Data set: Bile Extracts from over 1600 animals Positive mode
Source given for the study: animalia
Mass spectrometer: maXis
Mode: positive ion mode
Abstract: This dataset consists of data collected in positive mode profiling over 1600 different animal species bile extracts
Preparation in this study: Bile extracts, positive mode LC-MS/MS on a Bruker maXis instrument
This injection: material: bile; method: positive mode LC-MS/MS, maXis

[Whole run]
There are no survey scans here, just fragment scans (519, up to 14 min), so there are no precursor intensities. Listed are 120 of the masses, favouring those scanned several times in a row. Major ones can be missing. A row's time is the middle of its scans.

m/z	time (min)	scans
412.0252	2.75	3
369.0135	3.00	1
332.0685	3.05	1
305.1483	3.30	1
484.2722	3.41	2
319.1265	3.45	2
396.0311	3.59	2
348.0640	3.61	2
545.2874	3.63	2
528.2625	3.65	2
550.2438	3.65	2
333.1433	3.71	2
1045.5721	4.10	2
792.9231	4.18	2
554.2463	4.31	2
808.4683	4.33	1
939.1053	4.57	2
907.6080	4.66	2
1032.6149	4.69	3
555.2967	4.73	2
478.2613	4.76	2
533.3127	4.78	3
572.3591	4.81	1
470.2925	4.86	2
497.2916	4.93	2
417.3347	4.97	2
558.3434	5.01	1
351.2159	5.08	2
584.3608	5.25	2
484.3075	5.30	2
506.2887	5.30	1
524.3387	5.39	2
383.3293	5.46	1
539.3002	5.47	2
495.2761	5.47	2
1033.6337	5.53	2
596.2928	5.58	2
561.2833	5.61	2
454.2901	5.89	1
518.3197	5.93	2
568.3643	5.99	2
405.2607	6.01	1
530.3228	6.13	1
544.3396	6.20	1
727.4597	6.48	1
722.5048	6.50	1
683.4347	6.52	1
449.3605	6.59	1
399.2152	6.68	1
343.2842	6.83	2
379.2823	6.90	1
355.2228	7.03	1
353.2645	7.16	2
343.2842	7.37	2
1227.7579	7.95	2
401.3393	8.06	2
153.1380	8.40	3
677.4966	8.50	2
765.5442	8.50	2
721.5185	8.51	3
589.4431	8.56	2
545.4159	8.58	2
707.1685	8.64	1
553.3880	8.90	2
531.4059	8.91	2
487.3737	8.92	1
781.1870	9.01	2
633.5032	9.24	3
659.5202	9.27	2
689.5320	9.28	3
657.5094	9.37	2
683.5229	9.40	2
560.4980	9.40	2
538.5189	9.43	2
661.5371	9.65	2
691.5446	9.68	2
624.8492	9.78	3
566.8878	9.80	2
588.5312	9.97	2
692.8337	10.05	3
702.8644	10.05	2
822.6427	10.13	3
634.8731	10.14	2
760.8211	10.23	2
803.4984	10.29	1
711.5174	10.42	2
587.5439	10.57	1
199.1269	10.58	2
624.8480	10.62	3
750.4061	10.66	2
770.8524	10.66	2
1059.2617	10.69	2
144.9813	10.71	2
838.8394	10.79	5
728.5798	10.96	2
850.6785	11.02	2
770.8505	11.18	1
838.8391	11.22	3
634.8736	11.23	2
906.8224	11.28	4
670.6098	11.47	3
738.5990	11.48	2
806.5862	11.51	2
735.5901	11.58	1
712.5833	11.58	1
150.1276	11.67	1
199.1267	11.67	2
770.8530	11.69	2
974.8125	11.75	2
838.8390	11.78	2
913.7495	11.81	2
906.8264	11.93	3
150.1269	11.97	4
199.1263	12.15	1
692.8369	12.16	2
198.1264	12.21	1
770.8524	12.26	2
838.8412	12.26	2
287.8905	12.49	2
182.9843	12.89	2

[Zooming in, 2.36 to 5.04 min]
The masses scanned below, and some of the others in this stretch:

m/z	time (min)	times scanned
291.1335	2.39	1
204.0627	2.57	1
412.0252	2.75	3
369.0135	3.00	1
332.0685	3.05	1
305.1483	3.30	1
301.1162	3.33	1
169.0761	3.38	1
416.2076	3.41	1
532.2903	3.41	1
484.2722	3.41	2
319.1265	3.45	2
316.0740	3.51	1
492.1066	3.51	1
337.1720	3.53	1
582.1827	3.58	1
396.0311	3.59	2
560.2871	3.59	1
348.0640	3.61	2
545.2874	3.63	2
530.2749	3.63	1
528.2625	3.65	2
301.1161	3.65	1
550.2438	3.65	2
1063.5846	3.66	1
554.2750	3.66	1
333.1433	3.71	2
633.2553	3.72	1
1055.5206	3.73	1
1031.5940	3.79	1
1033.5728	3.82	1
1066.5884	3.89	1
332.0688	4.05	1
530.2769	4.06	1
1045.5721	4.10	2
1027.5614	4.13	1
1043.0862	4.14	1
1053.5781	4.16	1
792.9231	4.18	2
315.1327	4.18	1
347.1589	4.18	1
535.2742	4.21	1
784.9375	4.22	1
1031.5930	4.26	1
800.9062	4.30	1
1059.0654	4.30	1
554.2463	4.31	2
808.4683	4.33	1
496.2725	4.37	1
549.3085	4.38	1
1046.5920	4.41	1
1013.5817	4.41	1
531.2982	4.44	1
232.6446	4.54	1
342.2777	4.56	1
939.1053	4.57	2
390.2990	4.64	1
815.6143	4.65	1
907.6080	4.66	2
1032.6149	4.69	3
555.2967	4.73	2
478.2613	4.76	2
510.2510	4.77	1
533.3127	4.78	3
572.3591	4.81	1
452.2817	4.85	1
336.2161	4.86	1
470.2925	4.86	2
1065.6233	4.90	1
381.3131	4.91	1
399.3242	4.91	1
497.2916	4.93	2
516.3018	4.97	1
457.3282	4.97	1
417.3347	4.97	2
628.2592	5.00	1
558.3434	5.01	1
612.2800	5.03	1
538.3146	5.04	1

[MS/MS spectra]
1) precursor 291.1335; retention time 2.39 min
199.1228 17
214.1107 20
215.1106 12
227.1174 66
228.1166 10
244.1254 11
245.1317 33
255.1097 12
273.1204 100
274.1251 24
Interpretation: C15H19N2O4+; most likely C15H18N2O4 as [M+H]+. No structure assigned. Confidence 0.90.
Fragment ions:
  199.1228 = C13H15N2+ (C2H4O4 lost)
  227.1174 = C14H15N2O+ (CH2O2 + H2O lost)
  255.1097 = C15H15N2O2+ (2 H2O lost)
  273.1204 = C15H17N2O3+ (H2O lost)

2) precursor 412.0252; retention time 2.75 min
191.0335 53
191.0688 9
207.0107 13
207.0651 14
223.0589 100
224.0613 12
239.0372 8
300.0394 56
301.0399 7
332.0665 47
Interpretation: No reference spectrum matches. Formula candidates: C15H14N3O7S2+, score 0.23. Mass differences fit SO3 to 332.0665.

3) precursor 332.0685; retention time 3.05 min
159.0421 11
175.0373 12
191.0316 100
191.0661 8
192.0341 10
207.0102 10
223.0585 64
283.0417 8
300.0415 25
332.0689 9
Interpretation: C15H14N3O4S+; most likely C15H13N3O4S as [M+H]+. No structure assigned. Confidence 0.98. Likely class: Benzimidazoles.
Fragment ions:
  207.0102 = C10H7O3S+ (C5H7N3O lost)
  300.0415 = C14H10N3O3S+ (CH4O lost)
  332.0689 = C15H14N3O4S+ (precursor)
Structure candidates for C15H13N3O4S [M+H]+, most likely first:
  COC(=O)Nc1nc2ccc(S(=O)c3ccc(O)cc3)cc2[nH]1 (0.15)
  other (0.85)

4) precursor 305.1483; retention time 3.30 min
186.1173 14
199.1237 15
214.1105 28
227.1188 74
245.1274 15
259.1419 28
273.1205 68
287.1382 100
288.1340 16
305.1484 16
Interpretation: Tentative composition C16H21N2O4+. Confidence 0.58.
Fragment ions:
  199.1237 = C13H15N2+ (C3H6O4 lost)
  227.1188 = C14H15N2O+ (C2H6O3 lost)
  245.1274 = C14H17N2O2+ (C2H4O2 lost)
  259.1419 = C15H19N2O2+ (CH2O2 lost)
  273.1205 = C15H17N2O3+ (CH4O lost)
  287.1382 = C16H19N2O3+ (H2O lost)
  305.1484 = C16H21N2O4+ (precursor)

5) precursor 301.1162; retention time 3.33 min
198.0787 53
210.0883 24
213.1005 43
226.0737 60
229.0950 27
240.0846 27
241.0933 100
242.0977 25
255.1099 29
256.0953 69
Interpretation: Ion formula C16H17N2O4+; adduct and structure open. Confidence 1.00.
Fragment ions:
  213.1005 = C13H13N2O+ (C3H4O3 lost)
  229.0950 = C13H13N2O2+ (C3H4O2 lost)
  255.1099 = C15H15N2O2+ (CH2O2 lost)
  256.0953 = C15H14NO3+ (CH3NO lost)
Structure candidates for C16H16N2O4 [M+H]+, most likely first:
  C=CC1=C(C)C(=CC2=NC(=O)C(CCC(=O)O)=C2C)NC1=O (0.14)
  CCc1cc(=O)n(C)c2c1C(=O)C1=C(NC(O)C=C1C)C2=O (0.04)
  other (0.82)

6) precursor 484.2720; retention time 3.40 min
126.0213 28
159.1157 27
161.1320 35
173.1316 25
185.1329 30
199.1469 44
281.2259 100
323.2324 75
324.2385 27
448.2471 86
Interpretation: Ion formula C25H42NO6S+; adduct and structure open. Confidence 1.00. Likely class: Steroids and steroid derivatives.
Fragment ions:
  126.0213 = C2H8NO3S+
  159.1157 = C12H15+
  161.1320 = C12H17+
  173.1316 = C13H17+
  185.1329 = C14H17+
  199.1469 = C15H19+
  281.2259 = C21H29+
  448.2471 = C25H38NO4S+ (2 H2O lost)

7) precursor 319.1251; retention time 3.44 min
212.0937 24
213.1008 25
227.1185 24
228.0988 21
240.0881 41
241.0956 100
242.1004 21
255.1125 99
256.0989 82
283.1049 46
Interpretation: C16H19N2O5+; most likely C16H18N2O5 as [M+H]+. No structure assigned. Confidence 0.91.
Fragment ions:
  213.1008 = C13H13N2O+ (C3H6O4 lost)
  227.1185 = C14H15N2O+ (C2H4O4 lost)
  240.0881 = C11H14NO5+ (C5H5N lost)
  241.0956 = C14H13N2O2+ (C2H6O3 lost)
  255.1125 = C15H15N2O2+ (CH2O2 + H2O lost)
  256.0989 = C15H14NO3+ (CH5NO2 lost)
  283.1049 = C16H15N2O3+ (2 H2O lost)

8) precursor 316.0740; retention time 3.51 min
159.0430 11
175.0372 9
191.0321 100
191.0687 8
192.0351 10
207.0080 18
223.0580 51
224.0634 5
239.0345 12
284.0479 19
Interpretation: Putatively Oxfendazole (C15H13N3O3S, [M+H]+): COC(=O)Nc1nc2cc(S(=O)c3ccccc3)ccc2[nH]1. (Organoheterocyclic compounds > Benzimidazoles).
Fragment ions:
  159.0430 = C10H7O2+ (C5H7N3OS lost)
  284.0479 = C14H10N3O2S+ (CH4O lost)

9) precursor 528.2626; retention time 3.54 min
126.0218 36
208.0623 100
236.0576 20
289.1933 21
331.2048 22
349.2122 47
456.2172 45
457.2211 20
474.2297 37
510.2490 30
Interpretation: Tentative composition C26H42NO8S+. Confidence 0.87. Likely class: Steroids and steroid derivatives.
Fragment ions:
  126.0218 = C2H8NO3S+
  289.1933 = C22H25+
  349.2122 = C24H29O2+
  456.2172 = C26H34NO4S+
  474.2297 = C26H36NO5S+ (3 H2O lost)
  510.2490 = C26H40NO7S+ (H2O lost)

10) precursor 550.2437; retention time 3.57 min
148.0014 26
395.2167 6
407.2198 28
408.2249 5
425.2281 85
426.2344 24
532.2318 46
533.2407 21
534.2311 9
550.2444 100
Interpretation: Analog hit: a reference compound | CC(CCC(=O)NCCS(=O)(=O)O)C1CCC2C3C(O)CC4CC(=O)CCC4(C)C3CC(O)C12C | [M+Na]+ | delta +13.9793 | +O -H2. 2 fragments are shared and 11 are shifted. Ion C26H41NNaO8S+, neutral C26H41NO8S. The link is tentative.
Fragment ions:
  532.2318 = C26H39NNaO7S+ (H2O lost)
  550.2444 = C26H41NNaO8S+ (precursor)

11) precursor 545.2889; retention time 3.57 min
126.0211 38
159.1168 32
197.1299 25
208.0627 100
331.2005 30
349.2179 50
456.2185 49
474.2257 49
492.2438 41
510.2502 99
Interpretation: Elutes with scan 10, and the two masses fit one molecule, C26H41NO8S, as [M+Na]+ there and [M+NH4]+ here. That would make the ion C26H45N2O8S+.
Fragment ions:
  126.0211 = C2H8NO3S+
  159.1168 = C12H15+
  197.1299 = C10H17N2O2+
  208.0627 = C7H14NO4S+
  331.2005 = C19H27N2O3+
  456.2185 = C26H34NO4S+
  474.2257 = C26H36NO5S+
  492.2438 = C26H38NO6S+ (2 H2O + NH3 lost)
  510.2502 = C26H40NO7S+ (H2O + NH3 lost)

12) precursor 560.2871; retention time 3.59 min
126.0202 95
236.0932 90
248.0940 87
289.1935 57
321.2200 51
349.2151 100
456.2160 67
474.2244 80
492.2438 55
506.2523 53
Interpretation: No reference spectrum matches. No formula scored well. Mass differences fit 3 H2O to 506.2523.

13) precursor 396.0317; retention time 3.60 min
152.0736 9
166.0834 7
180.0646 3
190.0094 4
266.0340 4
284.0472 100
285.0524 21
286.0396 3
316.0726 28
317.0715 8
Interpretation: Tentative composition C15H14N3O6S2+. Confidence 0.73.
Fragment ions:
  284.0472 = C14H10N3O2S+ (CH4O4S lost)
  316.0726 = C15H14N3O3S+ (SO3 lost)

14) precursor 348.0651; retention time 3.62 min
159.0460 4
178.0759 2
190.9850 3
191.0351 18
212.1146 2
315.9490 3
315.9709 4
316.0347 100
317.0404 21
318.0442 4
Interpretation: [M+H]+ of C15H13N3O5S; best candidate, uncertain: COC(=O)Nc1nc2ccc(S(=O)(=O)c3ccc(O)cc3)cc2[nH]1. Confidence 0.63.
Fragment ions:
  316.0347 = C14H10N3O4S+ (CH4O lost)
Structure candidates for C15H13N3O5S [M+H]+, most likely first:
  COC(=O)Nc1nc2ccc(S(=O)(=O)c3ccc(O)cc3)cc2[nH]1 (0.63)
  other (0.37)

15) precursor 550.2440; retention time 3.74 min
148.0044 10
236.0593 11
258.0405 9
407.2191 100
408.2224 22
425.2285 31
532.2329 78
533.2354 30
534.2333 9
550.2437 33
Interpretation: C26H41NNaO8S+; most likely C26H41NO8S as [M+Na]+. No structure assigned. Confidence 0.80.
Fragment ions:
  236.0593 = C8H14NO5S+
  532.2329 = C26H39NNaO7S+ (H2O lost)
  550.2437 = C26H41NNaO8S+ (precursor)

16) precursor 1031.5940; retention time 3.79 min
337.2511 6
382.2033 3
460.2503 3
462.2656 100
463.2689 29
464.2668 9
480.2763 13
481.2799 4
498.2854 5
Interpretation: Ion formula C52H91N2O14S2+; adduct and structure open. Confidence 1.00. Likely class: Steroids and steroid derivatives.

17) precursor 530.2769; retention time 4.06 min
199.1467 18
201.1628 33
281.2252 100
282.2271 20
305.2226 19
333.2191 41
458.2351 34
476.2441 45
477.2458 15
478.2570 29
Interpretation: Ion formula C26H44NO8S+; adduct and structure open. Confidence 0.96. Likely class: Steroids and steroid derivatives.
Fragment ions:
  199.1467 = C15H19+
  201.1628 = C15H21+
  281.2252 = C21H29+
  305.2226 = C23H29+
  333.2191 = C24H29O+
  458.2351 = C26H36NO4S+
  476.2441 = C26H38NO5S+ (3 H2O lost)
Structure candidates for C26H43NO8S [M+H]+, most likely first:
  CC(CC(=O)C(=O)NCCS(=O)(=O)O)C1CCC2C3C(O)CC4CC(O)CCC4(C)C3CC(O)C12C (in silico) (0.11)
  CC(C=CC(=O)NCCS(=O)(=O)O)C1CCC2C3C(O)C(O)C4CC(O)CCC4(C)C3CC(O)C12C (0.10)
  other (0.79)

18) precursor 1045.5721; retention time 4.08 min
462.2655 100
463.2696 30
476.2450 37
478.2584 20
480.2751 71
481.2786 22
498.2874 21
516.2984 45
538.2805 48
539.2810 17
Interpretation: Tentative composition C52H89N2O15S2+. This ion alone may not settle the call. Confidence 0.62.

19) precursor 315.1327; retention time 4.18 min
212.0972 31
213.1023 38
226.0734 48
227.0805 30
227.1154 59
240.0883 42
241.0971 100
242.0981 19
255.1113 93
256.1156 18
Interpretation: C17H19N2O4+; most likely C17H18N2O4 as [M+H]+. No structure assigned. Confidence 0.92.
Fragment ions:
  213.1023 = C13H13N2O+ (C4H6O3 lost)
  227.0805 = C13H11N2O2+ (C4H8O2 lost)
  241.0971 = C14H13N2O2+ (C3H6O2 lost)
  255.1113 = C15H15N2O2+ (C2H4O2 lost)

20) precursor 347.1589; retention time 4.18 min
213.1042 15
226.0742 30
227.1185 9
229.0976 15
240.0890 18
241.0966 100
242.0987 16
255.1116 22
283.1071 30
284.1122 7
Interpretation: C18H23N2O5+; most likely C18H22N2O5 as [M+H]+. No structure assigned. Confidence 0.95.
Fragment ions:
  213.1042 = C13H13N2O+ (C5H10O4 lost)
  227.1185 = C14H15N2O+ (C4H8O4 lost)
  229.0976 = C13H13N2O2+ (C5H10O3 lost)
  241.0966 = C14H13N2O2+ (C4H10O3 lost)
  255.1116 = C15H15N2O2+ (C3H8O3 lost)
  283.1071 = C16H15N2O3+

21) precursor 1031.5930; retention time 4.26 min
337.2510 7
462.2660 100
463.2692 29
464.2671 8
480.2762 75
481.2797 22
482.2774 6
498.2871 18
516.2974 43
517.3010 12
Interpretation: Tentative composition C52H91N2O14S2+. Confidence 0.76. Likely class: Steroids and steroid derivatives.
Structure candidates for C26H45NO7S [2M+H]+, most likely first:
  Taurocholic acid, CC(CCC(=O)NCCS(=O)(=O)O)C1CCC2C3C(O)CC4CC(O)CCC4(C)C3CC(O)C12C (0.22)
  other (0.78)

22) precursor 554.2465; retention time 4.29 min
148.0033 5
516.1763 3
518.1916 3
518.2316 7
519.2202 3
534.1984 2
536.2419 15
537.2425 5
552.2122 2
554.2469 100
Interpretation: Tentative composition C29H36N3O8+. A better scan would help confirm this. Confidence 0.75.
Fragment ions:
  518.2316 = C29H32N3O6+ (2 H2O lost)
  536.2419 = C29H34N3O7+ (H2O lost)
  554.2469 = C29H36N3O8+ (precursor)

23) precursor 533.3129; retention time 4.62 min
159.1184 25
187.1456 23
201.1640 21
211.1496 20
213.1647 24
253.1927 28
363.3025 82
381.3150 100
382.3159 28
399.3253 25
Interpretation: Likely CC(CCCC(C)(O)COS(=O)(=O)O)C1CCC2C3C(O)CC4CC(O)CCC4(C)C3CC(O)C12C or a close isomer (C27H48O8S, [M+H]+). Confidence 0.71. Likely class: Steroids and steroid derivatives.
Fragment ions:
  159.1184 = C9H19S+
  201.1640 = C15H21+
  253.1927 = C19H25+
  381.3150 = C24H45OS+ (C3H4O7 lost)
  399.3253 = C24H47O2S+ (C3H2O6 lost)

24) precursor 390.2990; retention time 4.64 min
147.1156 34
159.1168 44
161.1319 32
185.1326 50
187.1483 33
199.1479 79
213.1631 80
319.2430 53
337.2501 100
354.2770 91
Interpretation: Ion formula C24H40NO3+; adduct and structure open. Confidence 0.99. Likely class: Steroids and steroid derivatives.
Fragment ions:
  147.1156 = C11H15+
  159.1168 = C12H15+
  161.1319 = C12H17+
  185.1326 = C14H17+
  187.1483 = C14H19+
  199.1479 = C15H19+ (C9H21NO3 lost)
  213.1631 = C16H21+ (C8H19NO3 lost)
  319.2430 = C24H31+
  337.2501 = C24H33O+ (2 H2O + NH3 lost)
  354.2770 = C24H36NO+ (2 H2O lost)

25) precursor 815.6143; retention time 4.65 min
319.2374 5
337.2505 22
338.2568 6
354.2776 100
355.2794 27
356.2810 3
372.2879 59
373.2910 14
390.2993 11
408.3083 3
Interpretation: Ion formula C48H83N2O8+; adduct and structure open. Confidence 0.92.
Fragment ions:
  319.2374 = C19H31N2O2+
  354.2776 = C24H36NO+
  372.2879 = C24H38NO2+
  390.2993 = C24H40NO3+

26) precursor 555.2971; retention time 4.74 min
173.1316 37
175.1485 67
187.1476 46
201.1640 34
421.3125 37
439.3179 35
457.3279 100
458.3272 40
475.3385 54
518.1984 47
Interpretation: Comes out with scan 23, and the two masses fit one molecule, C27H48O8S, as [M+H]+ there and [M+Na]+ here. So this ion is probably C27H48NaO8S+.
Fragment ions:
  175.1485 = C13H19+
  187.1476 = C14H19+
  201.1640 = C15H21+
  439.3179 = C24H48NaO3S+ (C3O5 lost)
  457.3279 = C27H46NaO4+ (H2O4S lost)
  475.3385 = C27H48NaO5+ (SO3 lost)

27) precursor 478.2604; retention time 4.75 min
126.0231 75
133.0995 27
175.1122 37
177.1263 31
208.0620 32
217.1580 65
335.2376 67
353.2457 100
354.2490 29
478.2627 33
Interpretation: Ion formula C26H40NO5S+; adduct and structure open. Confidence 1.00. Likely class: Steroids and steroid derivatives.
Fragment ions:
  126.0231 = C2H8NO3S+
  133.0995 = C10H13+
  175.1122 = C12H15O+
  177.1263 = C12H17O+
  217.1580 = C15H21O+
  353.2457 = C24H33O2+ (C2H7NO3S lost)
  478.2627 = C26H40NO5S+ (precursor)

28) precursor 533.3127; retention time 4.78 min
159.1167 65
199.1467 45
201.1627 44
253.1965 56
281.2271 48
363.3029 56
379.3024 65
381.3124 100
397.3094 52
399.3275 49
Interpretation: Ion formula C27H49O8S+; adduct and structure open. Confidence 0.96. Likely class: Steroids and steroid derivatives.
Fragment ions:
  159.1167 = C12H15+
  199.1467 = C15H19+
  201.1627 = C15H21+
  397.3094 = C24H45O2S+ (C3H4O6 lost)
  399.3275 = C24H47O2S+ (C3H2O6 lost)

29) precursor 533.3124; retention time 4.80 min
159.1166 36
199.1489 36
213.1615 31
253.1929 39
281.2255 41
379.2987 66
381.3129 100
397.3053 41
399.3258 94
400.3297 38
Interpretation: Level 3: C27H48O8S | [M+H]+ | CC(CCCC(C)(O)COS(=O)(=O)O)C1CCC2C3C(O)CC4CC(O)CCC4(C)C3CC(O)C12C or isomer. Belongs to Lipids and lipid-like molecules / Steroids and steroid derivatives.
Fragment ions:
  159.1166 = C12H15+
  199.1489 = C15H19+
  213.1615 = C16H21+
  253.1929 = C19H25+
  281.2255 = C21H29+
  379.2987 = C24H43OS+ (C3H6O7 lost)
  399.3258 = C24H47O2S+ (C3H2O6 lost)

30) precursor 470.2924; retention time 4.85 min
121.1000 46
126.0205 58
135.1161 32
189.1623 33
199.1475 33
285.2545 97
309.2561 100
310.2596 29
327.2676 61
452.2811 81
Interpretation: Level 3: related to the [M+H-H2O]+ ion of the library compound, CC(CC(=O)NCCS(=O)(=O)O)C1CCC2C3C(O)CC4CC(O)CCC4(C)C3CCC12C, with +H2 (+2.0157 Da). 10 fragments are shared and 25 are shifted. Ion formula C25H44NO5S+. Probably two more hydrogens (a reduced form); the site is not known. The scaffold is a hypothesis.
Fragment ions:
  121.1000 = C9H13+
  126.0205 = C2H8NO3S+
  135.1161 = C10H15+
  189.1623 = C14H21+
  199.1475 = C15H19+
  285.2545 = C21H33+ (C4H11NO5S lost)
  309.2561 = C23H33+
  452.2811 = C25H42NO4S+ (H2O lost)

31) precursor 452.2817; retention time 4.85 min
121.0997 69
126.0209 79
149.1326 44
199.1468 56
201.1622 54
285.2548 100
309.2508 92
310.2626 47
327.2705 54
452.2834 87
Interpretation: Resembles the [M+H]+ spectrum of FA 22:6 amide of taurine (m/z 436.2516); the precursor differs by +CH4. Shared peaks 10, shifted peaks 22. Likely C25H41NO4S, observed as [M+H]+. The link is tentative.
Fragment ions:
  121.0997 = C9H13+
  126.0209 = C2H8NO3S+
  149.1326 = C11H17+
  199.1468 = C15H19+
  201.1622 = C15H21+
  285.2548 = C21H33+ (C4H9NO4S lost)
  452.2834 = C25H42NO4S+ (precursor)

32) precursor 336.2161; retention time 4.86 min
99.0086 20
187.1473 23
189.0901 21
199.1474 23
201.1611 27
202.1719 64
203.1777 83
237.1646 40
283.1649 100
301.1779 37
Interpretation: Tentative composition C19H30NO4+. Confidence 0.52.
Fragment ions:
  99.0086 = C4H3O3+
  187.1473 = C14H19+ (C5H11NO4 lost)
  189.0901 = C12H13O2+ (C7H17NO2 lost)
  199.1474 = C15H19+ (C4H11NO4 lost)
  203.1777 = C15H23+ (C4H7NO4 lost)
  237.1646 = C18H21+
  301.1779 = C19H25O3+ (H2O + NH3 lost)

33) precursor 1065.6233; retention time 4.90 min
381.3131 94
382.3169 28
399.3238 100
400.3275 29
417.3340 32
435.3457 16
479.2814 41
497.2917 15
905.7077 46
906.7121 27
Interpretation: Tentative composition C54H97O16S2+. Confidence 0.65.
Fragment ions:
  381.3131 = C27H41O+
  399.3238 = C27H43O2+
  417.3340 = C27H45O3+

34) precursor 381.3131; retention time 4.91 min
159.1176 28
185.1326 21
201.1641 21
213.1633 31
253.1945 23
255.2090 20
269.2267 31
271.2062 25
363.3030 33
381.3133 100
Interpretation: Ion formula C27H41O+; adduct and structure open. Possibly formed in the source. Confidence 0.92.
Fragment ions:
  159.1176 = C12H15+
  185.1326 = C14H17+ (C13H24O lost)
  201.1641 = C15H21+ (C12H20O lost)
  213.1633 = C16H21+ (C11H20O lost)
  253.1945 = C19H25+ (C8H16O lost)
  255.2090 = C19H27+ (C8H14O lost)
  269.2267 = C20H29+ (C7H12O lost)
  271.2062 = C19H27O+ (C8H14 lost)
  363.3030 = C27H39+ (H2O lost)
  381.3133 = C27H41O+ (precursor)

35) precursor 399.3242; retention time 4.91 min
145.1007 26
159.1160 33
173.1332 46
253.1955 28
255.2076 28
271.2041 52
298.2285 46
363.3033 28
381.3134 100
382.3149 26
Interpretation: Ion formula C27H43O2+; adduct and structure open. Confidence 1.00. Likely class: Steroids and steroid derivatives.
Fragment ions:
  145.1007 = C11H13+
  159.1160 = C12H15+
  173.1332 = C13H17+
  253.1955 = C19H25+ (C8H18O2 lost)
  255.2076 = C19H27+ (C8H16O2 lost)
  271.2041 = C19H27O+ (C8H16O lost)
  363.3033 = C27H39+ (2 H2O lost)
  381.3134 = C27H41O+ (H2O lost)

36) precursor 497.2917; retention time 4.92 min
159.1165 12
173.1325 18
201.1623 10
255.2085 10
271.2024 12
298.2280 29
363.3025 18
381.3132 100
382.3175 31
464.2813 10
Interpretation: Ion formula C27H45O6S+; adduct and structure open. Much of the strong signal is not assigned to this ion.

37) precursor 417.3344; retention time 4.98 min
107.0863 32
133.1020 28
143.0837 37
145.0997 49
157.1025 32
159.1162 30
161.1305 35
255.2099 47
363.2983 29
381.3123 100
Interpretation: Ion formula C27H45O3+; adduct and structure open. Confidence 1.00. Likely class: Steroids and steroid derivatives.
Fragment ions:
  107.0863 = C8H11+
  133.1020 = C10H13+
  143.0837 = C11H11+
  145.0997 = C11H13+
  157.1025 = C12H13+
  159.1162 = C12H15+
  161.1305 = C12H17+
  255.2099 = C19H27+ (C8H18O3 lost)
  381.3123 = C27H41O+ (2 H2O lost)

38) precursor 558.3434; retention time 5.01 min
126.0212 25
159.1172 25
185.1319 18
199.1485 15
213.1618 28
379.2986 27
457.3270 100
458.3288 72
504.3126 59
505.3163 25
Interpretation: C29H52NO7S+; most likely C29H51NO7S as [M+H]+. No structure assigned. Confidence 0.95. Likely class: Steroids and steroid derivatives.
Fragment ions:
  126.0212 = C2H8NO3S+
  159.1172 = C12H15+
  185.1319 = C14H17+
  199.1485 = C15H19+
  213.1618 = C16H21+
  457.3270 = C29H45O4+
  504.3126 = C29H46NO4S+ (3 H2O lost)
Structure candidates for C29H51NO7S [M+H]+, most likely first:
  CC(CCCC(C)C1CCC2C3C(O)CC4CC(O)CCC4(C)C3CC(O)C12C)C(=O)NCCS(=O)(=O)O (0.06)
  CC(CCCC(C)C1CCC2C3C(O)CC4CC(O)CC(O)C4(C)C3CCC12C)C(=O)NCCS(=O)(=O)O (0.04)
  CC(CCC(O)C(C)C(=O)NCCS(=O)(=O)O)C1CCC2C3C(O)CC4CC(O)CCC4(C)C3CCC12C (in silico) (0.04)
  other (0.86)

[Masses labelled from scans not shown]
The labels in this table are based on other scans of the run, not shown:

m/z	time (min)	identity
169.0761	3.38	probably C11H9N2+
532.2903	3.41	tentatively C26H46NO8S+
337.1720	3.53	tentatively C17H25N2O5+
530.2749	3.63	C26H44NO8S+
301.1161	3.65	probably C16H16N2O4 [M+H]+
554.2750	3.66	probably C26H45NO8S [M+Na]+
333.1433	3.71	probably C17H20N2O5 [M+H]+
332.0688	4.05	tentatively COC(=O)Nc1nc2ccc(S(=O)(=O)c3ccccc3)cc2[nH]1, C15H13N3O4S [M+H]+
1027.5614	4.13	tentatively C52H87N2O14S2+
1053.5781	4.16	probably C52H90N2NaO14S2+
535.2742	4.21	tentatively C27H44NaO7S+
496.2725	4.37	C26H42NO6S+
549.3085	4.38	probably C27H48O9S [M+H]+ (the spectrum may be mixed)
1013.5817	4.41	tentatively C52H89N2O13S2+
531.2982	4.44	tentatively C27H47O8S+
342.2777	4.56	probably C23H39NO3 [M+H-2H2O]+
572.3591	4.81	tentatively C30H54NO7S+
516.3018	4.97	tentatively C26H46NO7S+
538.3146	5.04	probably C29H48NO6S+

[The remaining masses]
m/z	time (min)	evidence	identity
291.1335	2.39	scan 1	probably C15H18N2O4 [M+H]+
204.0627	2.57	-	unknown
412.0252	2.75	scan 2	unknown
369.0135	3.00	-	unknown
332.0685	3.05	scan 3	probably C15H13N3O4S [M+H]+
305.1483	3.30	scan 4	tentatively C16H21N2O4+
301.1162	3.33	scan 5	C16H17N2O4+
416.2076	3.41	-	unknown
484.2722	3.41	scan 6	C25H42NO6S+
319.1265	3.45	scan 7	probably C16H18N2O5 [M+H]+
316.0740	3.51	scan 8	putatively Oxfendazole, C15H13N3O3S [M+H]+
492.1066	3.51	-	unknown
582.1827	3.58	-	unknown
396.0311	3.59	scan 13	tentatively C15H14N3O6S2+
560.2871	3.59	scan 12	unknown
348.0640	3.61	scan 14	tentatively COC(=O)Nc1nc2ccc(S(=O)(=O)c3ccc(O)cc3)cc2[nH]1, C15H13N3O5S [M+H]+
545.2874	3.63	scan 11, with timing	probably [M+NH4]+ of the molecule that gives 550.2438 (C26H41NO8S)
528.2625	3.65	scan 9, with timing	probably [M+H]+ of the molecule that gives 550.2438 (C26H41NO8S)
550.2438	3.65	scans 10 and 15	probably C26H41NO8S [M+Na]+
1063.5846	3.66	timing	probably [2M+H]+ of the molecule that gives 554.2750 (C26H45NO8S)
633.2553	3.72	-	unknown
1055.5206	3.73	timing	probably [2M+H]+ of the molecule that gives 550.2438 (C26H41NO8S)
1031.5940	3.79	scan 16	C52H91N2O14S2+
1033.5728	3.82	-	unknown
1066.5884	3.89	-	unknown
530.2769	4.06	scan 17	C26H44NO8S+
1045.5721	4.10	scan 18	tentatively C52H89N2O15S2+
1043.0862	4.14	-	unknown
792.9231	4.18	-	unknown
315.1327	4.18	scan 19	probably C17H18N2O4 [M+H]+
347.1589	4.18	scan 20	probably C18H22N2O5 [M+H]+
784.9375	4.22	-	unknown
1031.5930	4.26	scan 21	tentatively C52H91N2O14S2+
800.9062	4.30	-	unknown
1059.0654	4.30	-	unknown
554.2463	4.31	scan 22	tentatively C29H36N3O8+
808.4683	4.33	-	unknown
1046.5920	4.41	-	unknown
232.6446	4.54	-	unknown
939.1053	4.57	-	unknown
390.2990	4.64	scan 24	C24H40NO3+
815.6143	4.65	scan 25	C48H83N2O8+
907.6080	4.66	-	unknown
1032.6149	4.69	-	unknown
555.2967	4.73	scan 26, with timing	probably [M+Na]+ of the molecule that gives 533.3127 (C27H48O8S)
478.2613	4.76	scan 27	C26H40NO5S+
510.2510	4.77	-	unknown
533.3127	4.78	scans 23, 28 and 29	likely CC(CCCC(C)(O)COS(=O)(=O)O)C1CCC2C3C(O)CC4CC(O)CCC4(C)C3CC(O)C12C or an isomer, C27H48O8S [M+H]+
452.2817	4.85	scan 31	probably C25H41NO4S [M+H]+
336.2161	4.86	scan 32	tentatively C19H30NO4+
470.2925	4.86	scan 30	C25H44NO5S+
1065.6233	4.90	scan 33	tentatively C54H97O16S2+
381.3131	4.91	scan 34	probably C27H41O+
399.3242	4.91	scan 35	C27H43O2+
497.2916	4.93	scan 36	probably C27H45O6S+ (the spectrum may be mixed)
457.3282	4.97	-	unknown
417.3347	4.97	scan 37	C27H45O3+
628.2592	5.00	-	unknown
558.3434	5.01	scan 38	probably C29H51NO7S [M+H]+
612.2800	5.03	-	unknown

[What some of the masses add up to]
- At 3.65 min, 4 masses probably come from one molecule, C26H41NO8S: 550.2438 [M+Na]+, 528.2625 [M+H]+, 545.2874 [M+NH4]+ and 1055.5206 [2M+H]+.
- At 3.66 min, 2 masses probably come from one molecule, C26H45NO8S: 554.2750 [M+Na]+ and 1063.5846 [2M+H]+.
- At 4.78 min, 2 masses probably come from one molecule, likely CC(CCCC(C)(O)COS(=O)(=O)O)C1CCC2C3C(O)CC4CC(O)CCC4(C)C3CC(O)C12C or an isomer (C27H48O8S): 533.3127 [M+H]+ and 555.2967 [M+Na]+.